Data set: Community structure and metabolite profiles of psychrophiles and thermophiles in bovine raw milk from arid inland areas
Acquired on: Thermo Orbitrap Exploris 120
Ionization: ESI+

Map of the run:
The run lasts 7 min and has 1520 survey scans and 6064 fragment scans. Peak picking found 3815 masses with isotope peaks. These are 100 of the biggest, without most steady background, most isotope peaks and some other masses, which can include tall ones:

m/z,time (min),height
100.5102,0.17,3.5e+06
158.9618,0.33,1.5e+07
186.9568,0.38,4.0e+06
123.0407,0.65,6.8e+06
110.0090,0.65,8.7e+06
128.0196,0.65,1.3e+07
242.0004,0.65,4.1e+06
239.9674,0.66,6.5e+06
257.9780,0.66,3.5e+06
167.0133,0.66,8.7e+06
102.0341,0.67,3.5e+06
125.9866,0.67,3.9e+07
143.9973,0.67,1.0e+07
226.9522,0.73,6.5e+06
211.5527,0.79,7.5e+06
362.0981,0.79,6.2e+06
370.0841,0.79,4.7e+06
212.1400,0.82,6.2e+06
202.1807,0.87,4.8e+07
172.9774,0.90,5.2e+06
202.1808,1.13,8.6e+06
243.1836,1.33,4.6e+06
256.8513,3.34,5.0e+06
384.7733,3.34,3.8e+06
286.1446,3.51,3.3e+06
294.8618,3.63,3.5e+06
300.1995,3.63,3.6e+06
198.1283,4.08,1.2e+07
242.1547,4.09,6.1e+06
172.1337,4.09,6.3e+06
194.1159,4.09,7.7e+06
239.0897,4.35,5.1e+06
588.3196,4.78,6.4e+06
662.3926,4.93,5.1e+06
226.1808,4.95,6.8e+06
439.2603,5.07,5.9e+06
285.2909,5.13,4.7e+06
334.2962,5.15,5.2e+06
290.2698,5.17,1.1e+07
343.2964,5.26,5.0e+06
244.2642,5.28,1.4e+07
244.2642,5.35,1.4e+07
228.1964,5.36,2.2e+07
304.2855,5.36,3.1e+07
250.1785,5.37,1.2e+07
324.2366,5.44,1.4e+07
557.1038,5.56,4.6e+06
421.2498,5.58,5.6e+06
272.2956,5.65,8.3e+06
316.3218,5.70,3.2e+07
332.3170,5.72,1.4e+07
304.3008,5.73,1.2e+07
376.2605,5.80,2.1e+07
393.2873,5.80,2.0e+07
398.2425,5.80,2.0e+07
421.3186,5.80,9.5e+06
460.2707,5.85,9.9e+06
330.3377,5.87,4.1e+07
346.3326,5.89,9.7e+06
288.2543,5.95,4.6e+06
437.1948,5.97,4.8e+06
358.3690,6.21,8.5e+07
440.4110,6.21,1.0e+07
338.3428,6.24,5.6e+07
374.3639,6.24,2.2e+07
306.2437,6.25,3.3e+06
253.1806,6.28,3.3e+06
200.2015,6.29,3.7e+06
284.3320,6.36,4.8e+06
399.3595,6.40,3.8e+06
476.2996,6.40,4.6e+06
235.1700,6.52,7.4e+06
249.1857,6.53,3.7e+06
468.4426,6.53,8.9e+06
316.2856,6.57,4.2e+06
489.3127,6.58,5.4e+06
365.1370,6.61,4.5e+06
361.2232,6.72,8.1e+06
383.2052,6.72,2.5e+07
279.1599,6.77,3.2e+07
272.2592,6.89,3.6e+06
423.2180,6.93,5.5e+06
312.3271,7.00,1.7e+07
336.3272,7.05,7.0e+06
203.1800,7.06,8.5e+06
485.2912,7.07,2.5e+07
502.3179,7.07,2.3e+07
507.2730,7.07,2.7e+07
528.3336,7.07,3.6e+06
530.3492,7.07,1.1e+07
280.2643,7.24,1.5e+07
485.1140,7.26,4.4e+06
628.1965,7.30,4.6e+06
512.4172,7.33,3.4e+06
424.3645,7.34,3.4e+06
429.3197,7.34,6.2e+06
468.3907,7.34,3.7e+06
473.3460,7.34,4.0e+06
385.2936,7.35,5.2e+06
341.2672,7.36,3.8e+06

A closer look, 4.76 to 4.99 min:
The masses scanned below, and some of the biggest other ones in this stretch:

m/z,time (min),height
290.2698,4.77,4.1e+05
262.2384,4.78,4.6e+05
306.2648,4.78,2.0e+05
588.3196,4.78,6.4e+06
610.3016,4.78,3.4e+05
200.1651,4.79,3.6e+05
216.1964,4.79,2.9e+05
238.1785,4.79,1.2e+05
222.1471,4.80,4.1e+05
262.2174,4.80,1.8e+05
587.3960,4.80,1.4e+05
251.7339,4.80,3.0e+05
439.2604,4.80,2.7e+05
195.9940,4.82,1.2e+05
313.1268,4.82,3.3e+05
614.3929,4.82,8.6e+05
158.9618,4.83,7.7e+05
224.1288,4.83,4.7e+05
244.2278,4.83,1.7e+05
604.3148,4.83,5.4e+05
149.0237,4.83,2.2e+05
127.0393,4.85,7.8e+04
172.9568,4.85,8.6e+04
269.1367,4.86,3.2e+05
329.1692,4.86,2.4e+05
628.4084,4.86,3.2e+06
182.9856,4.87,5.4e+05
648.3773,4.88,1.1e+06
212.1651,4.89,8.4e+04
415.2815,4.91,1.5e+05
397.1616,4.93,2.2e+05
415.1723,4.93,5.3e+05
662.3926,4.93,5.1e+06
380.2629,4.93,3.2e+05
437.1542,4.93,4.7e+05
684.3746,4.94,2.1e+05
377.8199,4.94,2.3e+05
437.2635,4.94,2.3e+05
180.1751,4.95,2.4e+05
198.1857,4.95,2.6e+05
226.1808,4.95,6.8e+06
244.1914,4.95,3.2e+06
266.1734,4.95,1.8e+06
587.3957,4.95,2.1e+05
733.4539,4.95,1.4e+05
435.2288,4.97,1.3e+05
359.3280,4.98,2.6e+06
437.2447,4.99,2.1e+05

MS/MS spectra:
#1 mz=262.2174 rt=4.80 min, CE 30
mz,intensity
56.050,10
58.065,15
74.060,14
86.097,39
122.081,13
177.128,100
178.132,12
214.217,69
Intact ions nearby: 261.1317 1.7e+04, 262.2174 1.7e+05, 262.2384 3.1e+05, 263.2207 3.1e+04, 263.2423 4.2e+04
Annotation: Composition C17H28NO+; not identified further.
Structure candidates for C17H27NO [M+H]+, most likely first:
  19% 2-tert-butyl-4-methyl-6-(piperidin-1-ylmethyl)phenol, Cc1cc(CN2CCCCC2)c(O)c(C(C)(C)C)c1
  81% none of these
Assigned peaks:
  177.128 = C12H17O+ (C5H11N lost)
  86.097 = C5H12N+ (C12H16O lost)
  74.060 = C3H8NO+ (C14H20 lost)
  58.065 = C3H8N+
  56.050 = C3H6N+

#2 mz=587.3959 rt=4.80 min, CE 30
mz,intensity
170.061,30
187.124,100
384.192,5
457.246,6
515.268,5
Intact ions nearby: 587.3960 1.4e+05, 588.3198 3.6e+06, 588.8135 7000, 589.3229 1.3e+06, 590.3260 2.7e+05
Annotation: Tentative composition C35H55O7+. A better scan would help confirm this. Much of the strong signal is not assigned to this ion.

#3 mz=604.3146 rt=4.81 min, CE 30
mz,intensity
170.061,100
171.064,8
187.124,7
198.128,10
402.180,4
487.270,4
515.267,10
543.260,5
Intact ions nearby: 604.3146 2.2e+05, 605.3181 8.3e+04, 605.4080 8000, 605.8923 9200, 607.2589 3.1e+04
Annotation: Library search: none. No confident formula.

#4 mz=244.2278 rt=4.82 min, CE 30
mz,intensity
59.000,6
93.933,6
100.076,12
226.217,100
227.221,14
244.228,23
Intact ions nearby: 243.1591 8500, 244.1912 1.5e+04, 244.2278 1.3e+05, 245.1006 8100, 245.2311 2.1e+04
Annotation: Ion C14H30NO2+, likely [M+H]+ of C14H29NO2; structure open.
Assigned peaks:
  244.228 = C14H30NO2+ (precursor)
  226.217 = C14H28NO+ (H2O lost)
  100.076 = C5H10NO+ (C9H20O lost)

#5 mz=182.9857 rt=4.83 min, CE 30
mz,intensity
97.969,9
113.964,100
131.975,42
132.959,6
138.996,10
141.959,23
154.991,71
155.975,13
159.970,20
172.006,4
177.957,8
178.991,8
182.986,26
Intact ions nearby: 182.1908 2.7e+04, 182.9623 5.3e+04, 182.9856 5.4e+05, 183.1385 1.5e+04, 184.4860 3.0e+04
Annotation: Likely inorganic or metal-containing ion.

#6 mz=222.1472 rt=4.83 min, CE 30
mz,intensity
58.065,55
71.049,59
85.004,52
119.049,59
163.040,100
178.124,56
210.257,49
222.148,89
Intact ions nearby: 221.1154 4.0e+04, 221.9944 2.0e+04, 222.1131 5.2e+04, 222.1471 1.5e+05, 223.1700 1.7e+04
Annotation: Composition C11H21NNaO2+; not identified further. This ion alone may not settle the call.

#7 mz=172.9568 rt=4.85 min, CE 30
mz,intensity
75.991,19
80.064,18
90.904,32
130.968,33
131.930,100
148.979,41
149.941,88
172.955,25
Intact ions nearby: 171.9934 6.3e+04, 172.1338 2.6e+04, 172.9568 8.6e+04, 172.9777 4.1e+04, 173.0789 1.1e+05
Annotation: Likely inorganic or metal-containing ion. The spectrum may be mixed.

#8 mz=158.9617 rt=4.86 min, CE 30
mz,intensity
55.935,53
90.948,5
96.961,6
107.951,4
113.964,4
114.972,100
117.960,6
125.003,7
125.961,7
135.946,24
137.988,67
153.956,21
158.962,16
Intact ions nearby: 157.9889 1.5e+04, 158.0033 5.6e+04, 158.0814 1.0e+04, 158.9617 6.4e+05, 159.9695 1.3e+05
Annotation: Likely salt cluster ion.

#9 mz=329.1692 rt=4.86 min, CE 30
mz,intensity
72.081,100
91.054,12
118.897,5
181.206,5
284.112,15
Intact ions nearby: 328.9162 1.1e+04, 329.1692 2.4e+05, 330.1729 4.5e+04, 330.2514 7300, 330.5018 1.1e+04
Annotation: Ion C19H25N2OS+, likely [M+H]+ of C19H24N2OS; structure open.
Assigned peaks:
  284.112 = C17H18NOS+ (C2H7N lost)
  91.054 = C7H7+
  72.081 = C4H10N+

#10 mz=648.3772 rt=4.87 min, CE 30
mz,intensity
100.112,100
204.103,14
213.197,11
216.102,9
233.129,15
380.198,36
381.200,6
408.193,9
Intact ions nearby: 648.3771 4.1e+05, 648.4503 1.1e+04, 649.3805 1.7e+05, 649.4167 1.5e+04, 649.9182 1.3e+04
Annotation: Ion C36H50N5O6+, likely [M+H]+ of C36H49N5O6; structure open. Class: Carboxylic acids and derivatives.
Structure candidates for C36H49N5O6 [M+H]+, most likely first:
  9% CCC(C)C(NC(=O)C(CC(C)C)NC)C(=O)N1CCC2Oc3ccc(OC)c(c3)C=CNC(=O)C(Cc3ccccc3)NC(=O)C21 (in silico)
  9% CCC(C)C(NC)C(=O)NC(C(=O)N1CCC2Oc3ccc(OC)c(c3)C=CNC(=O)C(Cc3ccccc3)NC(=O)C21)C(C)CC
  4% CCC(C)C(NC)C(=O)NC(CC(C)C)C(=O)N1CCC2Oc3ccc(OC)c(c3)C=CNC(=O)C(Cc3ccccc3)NC(=O)C21
  78% none of these
Assigned peaks:
  408.193 = C23H26N3O4+
  380.198 = C22H26N3O3+
  233.129 = C13H17N2O2+
  216.102 = C13H14NO2+
  213.197 = C12H25N2O+
  204.103 = C12H14NO2+
  100.112 = C6H14N+

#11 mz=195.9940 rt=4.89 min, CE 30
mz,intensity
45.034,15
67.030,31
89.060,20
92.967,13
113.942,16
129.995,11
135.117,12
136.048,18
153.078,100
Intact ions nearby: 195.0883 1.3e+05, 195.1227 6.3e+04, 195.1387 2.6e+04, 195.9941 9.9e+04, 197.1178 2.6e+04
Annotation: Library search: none. No confident formula.

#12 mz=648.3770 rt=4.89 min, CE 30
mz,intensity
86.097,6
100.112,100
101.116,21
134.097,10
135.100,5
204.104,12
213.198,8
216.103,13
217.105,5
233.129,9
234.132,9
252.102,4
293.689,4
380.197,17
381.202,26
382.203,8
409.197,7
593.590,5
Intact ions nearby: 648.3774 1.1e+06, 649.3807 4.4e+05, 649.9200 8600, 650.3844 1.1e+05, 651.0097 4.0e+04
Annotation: Ion C36H50N5O6+, likely [M+H]+ of C36H49N5O6; structure open. Class: Carboxylic acids and derivatives.
Structure candidates for C36H49N5O6 [M+H]+, most likely first:
  9% CCC(C)C(NC(=O)C(CC(C)C)NC)C(=O)N1CCC2Oc3ccc(OC)c(c3)C=CNC(=O)C(Cc3ccccc3)NC(=O)C21 (in silico)
  9% CCC(C)C(NC)C(=O)NC(C(=O)N1CCC2Oc3ccc(OC)c(c3)C=CNC(=O)C(Cc3ccccc3)NC(=O)C21)C(C)CC
  4% CCC(C)C(NC)C(=O)NC(CC(C)C)C(=O)N1CCC2Oc3ccc(OC)c(c3)C=CNC(=O)C(Cc3ccccc3)NC(=O)C21
  78% none of these
Assigned peaks:
  381.202 = C19H29N2O6+
  380.197 = C22H26N3O3+
  252.102 = C16H14NO2+
  233.129 = C13H17N2O2+
  216.103 = C13H14NO2+
  134.097 = C9H12N+
  100.112 = C6H14N+
  86.097 = C5H12N+

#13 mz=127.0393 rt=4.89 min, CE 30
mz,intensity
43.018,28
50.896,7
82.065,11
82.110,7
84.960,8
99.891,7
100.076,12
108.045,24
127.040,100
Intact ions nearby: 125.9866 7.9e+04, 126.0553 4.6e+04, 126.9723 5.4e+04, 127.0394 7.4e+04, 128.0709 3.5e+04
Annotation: Composition C6H7O3+; not identified further.

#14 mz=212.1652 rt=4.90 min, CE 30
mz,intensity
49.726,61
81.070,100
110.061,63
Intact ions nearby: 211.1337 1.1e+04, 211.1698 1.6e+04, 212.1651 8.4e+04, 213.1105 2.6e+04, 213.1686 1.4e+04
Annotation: Composition C12H22NO2+; not identified further. A better scan would help confirm this.
Assigned peaks:
  110.061 = C6H8NO+ (C6H14O lost)
  81.070 = C6H9+ (C6H13NO2 lost)

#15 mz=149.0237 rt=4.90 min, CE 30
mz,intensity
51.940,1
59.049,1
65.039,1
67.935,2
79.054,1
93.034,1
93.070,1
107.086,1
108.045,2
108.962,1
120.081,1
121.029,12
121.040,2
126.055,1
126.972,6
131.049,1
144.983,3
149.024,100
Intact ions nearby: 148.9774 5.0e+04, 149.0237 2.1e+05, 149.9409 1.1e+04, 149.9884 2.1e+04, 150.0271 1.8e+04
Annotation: Composition C8H5O3+; not identified further. May be an in-source fragment.

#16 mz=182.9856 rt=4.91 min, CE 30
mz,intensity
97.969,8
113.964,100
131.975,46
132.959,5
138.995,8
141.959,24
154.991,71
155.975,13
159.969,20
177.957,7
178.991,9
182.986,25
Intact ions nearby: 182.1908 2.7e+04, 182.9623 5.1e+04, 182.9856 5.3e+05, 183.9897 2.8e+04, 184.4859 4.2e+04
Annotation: Likely inorganic or metal-containing ion.

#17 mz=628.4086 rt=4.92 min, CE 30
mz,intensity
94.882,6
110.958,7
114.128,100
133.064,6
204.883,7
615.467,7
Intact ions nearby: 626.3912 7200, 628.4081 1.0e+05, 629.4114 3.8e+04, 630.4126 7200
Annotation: Tentative composition C34H54N5O6+.
Structure candidates for C34H53N5O6 [M+H]+, most likely first:
  20% CCC(C)C1NC(=O)C2C(CCN2C(=O)C(NC(=O)C(C(C)CC)N(C)C)C(C)CC)Oc2ccc(OC)c(c2)C=CNC1=O
  12% CCC(C)C1NC(=O)C2C(CCN2C(=O)C(NC(=O)C(CC(C)C)N(C)C)C(C)CC)Oc2ccc(OC)c(c2)C=CNC1=O
  11% CCC(C)C1NC(=O)C2C(CCN2C(=O)C(NC(=O)C(N(C)C)C(C)(C)C)C(C)CC)Oc2ccc(OC)c(c2)C=CNC1=O
  6% COc1ccc2cc1C=CN=C(O)C(CC(C)C)N=C(O)C1C(CCN1C(=O)C(CC(C)C)NC(=O)C(CC(C)C)N(C)C)O2
  51% none of these
Assigned peaks:
  133.064 = C9H9O+
  114.128 = C7H16N+

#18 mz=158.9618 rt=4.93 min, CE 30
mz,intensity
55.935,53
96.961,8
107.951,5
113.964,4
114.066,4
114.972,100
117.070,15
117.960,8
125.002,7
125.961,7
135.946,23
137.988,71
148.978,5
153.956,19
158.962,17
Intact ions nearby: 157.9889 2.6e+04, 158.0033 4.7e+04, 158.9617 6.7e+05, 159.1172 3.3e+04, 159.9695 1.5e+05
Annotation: Likely salt cluster ion.

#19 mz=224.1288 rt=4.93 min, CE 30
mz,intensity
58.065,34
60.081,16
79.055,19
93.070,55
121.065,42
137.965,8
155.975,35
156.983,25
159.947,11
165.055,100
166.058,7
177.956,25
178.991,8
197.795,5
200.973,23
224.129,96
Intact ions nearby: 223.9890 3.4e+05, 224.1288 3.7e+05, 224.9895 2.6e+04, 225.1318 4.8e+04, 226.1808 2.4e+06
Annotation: Composition C12H18NO3+; not identified further.
Assigned peaks:
  224.129 = C12H18NO3+ (precursor)
  165.055 = C9H9O3+ (C3H9N lost)
  121.065 = C8H9O+ (C4H9NO2 lost)
  93.070 = C7H9+ (C5H9NO3 lost)
  79.055 = C6H7+ (C6H11NO3 lost)
  60.081 = C3H10N+ (C9H8O3 lost)
  58.065 = C3H8N+ (C9H10O3 lost)

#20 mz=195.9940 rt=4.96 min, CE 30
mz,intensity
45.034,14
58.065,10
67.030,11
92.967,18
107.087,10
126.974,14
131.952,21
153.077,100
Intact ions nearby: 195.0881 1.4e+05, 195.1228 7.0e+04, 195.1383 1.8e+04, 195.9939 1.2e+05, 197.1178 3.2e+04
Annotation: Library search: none. No confident formula.

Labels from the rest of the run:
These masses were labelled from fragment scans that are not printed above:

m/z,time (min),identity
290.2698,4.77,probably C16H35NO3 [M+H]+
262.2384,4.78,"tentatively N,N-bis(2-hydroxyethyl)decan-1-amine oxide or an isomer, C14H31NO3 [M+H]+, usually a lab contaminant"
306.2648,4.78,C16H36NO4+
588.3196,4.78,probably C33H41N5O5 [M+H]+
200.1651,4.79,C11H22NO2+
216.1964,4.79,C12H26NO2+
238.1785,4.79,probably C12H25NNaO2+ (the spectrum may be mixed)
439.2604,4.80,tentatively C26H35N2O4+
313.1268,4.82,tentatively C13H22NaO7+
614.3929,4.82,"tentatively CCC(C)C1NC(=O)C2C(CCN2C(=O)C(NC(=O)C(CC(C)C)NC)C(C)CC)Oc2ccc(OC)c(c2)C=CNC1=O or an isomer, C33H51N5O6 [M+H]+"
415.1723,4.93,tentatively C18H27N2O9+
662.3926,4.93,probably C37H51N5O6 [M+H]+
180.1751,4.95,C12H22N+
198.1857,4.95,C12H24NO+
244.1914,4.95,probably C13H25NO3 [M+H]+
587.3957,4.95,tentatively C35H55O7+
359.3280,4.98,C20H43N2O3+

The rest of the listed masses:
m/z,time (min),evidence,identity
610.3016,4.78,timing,probably [M+Na]+ of the molecule that gives 588.3196 (C33H41N5O5)
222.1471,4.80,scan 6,probably C11H21NNaO2+
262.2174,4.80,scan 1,C17H28NO+
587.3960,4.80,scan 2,tentatively C35H55O7+ (the spectrum may be mixed)
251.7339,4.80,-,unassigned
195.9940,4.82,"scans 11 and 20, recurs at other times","unassigned (perhaps background, or a peak's tail)"
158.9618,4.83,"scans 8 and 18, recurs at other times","probably a salt cluster ion (perhaps background, or a peak's tail)"
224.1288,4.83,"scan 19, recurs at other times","C12H18NO3+ (perhaps background, or a peak's tail)"
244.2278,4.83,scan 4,probably C14H29NO2 [M+H]+
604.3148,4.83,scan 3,unassigned
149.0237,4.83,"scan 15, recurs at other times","probably C8H5O3+ (perhaps background, or a peak's tail)"
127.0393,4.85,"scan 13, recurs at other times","probably C6H7O3+ (perhaps background, or a peak's tail)"
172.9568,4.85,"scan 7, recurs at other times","probably an inorganic or metal-containing ion (perhaps background, or a peak's tail)"
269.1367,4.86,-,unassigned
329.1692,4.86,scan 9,probably C19H24N2OS [M+H]+
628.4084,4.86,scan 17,tentatively C34H54N5O6+
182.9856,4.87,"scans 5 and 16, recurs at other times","probably an inorganic or metal-containing ion (perhaps background, or a peak's tail)"
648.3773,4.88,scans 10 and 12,probably C36H49N5O6 [M+H]+
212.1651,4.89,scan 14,probably C12H22NO2+
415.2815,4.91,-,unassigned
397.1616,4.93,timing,probably [M+H-H2O]+ of the molecule that gives 415.1723 (tentatively C18H26N2O9)
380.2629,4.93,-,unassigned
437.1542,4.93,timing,probably [M+Na]+ of the molecule that gives 415.1723 (tentatively C18H26N2O9)
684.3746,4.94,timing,probably [M+Na]+ of the molecule that gives 662.3926 (C37H51N5O6)
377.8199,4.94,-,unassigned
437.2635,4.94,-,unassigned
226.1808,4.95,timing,probably [M+H-H2O]+ of the molecule that gives 244.1914 (C13H25NO3)
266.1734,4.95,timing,probably [M+Na]+ of the molecule that gives 244.1914 (C13H25NO3)
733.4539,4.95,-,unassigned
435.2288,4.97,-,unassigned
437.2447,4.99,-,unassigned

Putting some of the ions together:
- At 4.78 min, 2 masses probably come from one molecule, C33H41N5O5: 588.3196 [M+H]+ and 610.3016 [M+Na]+.
- At 4.93 min, 2 masses probably come from one molecule, C37H51N5O6: 662.3926 [M+H]+ and 684.3746 [M+Na]+.
- At 4.93 min, 3 masses probably come from one molecule, C18H26N2O9: 415.1723 [M+H]+, 437.1542 [M+Na]+ and 397.1616 [M+H-H2O]+.
- At 4.95 min, 3 masses probably come from one molecule, C13H25NO3: 244.1914 [M+H]+, 266.1734 [M+Na]+ and 226.1808 [M+H-H2O]+.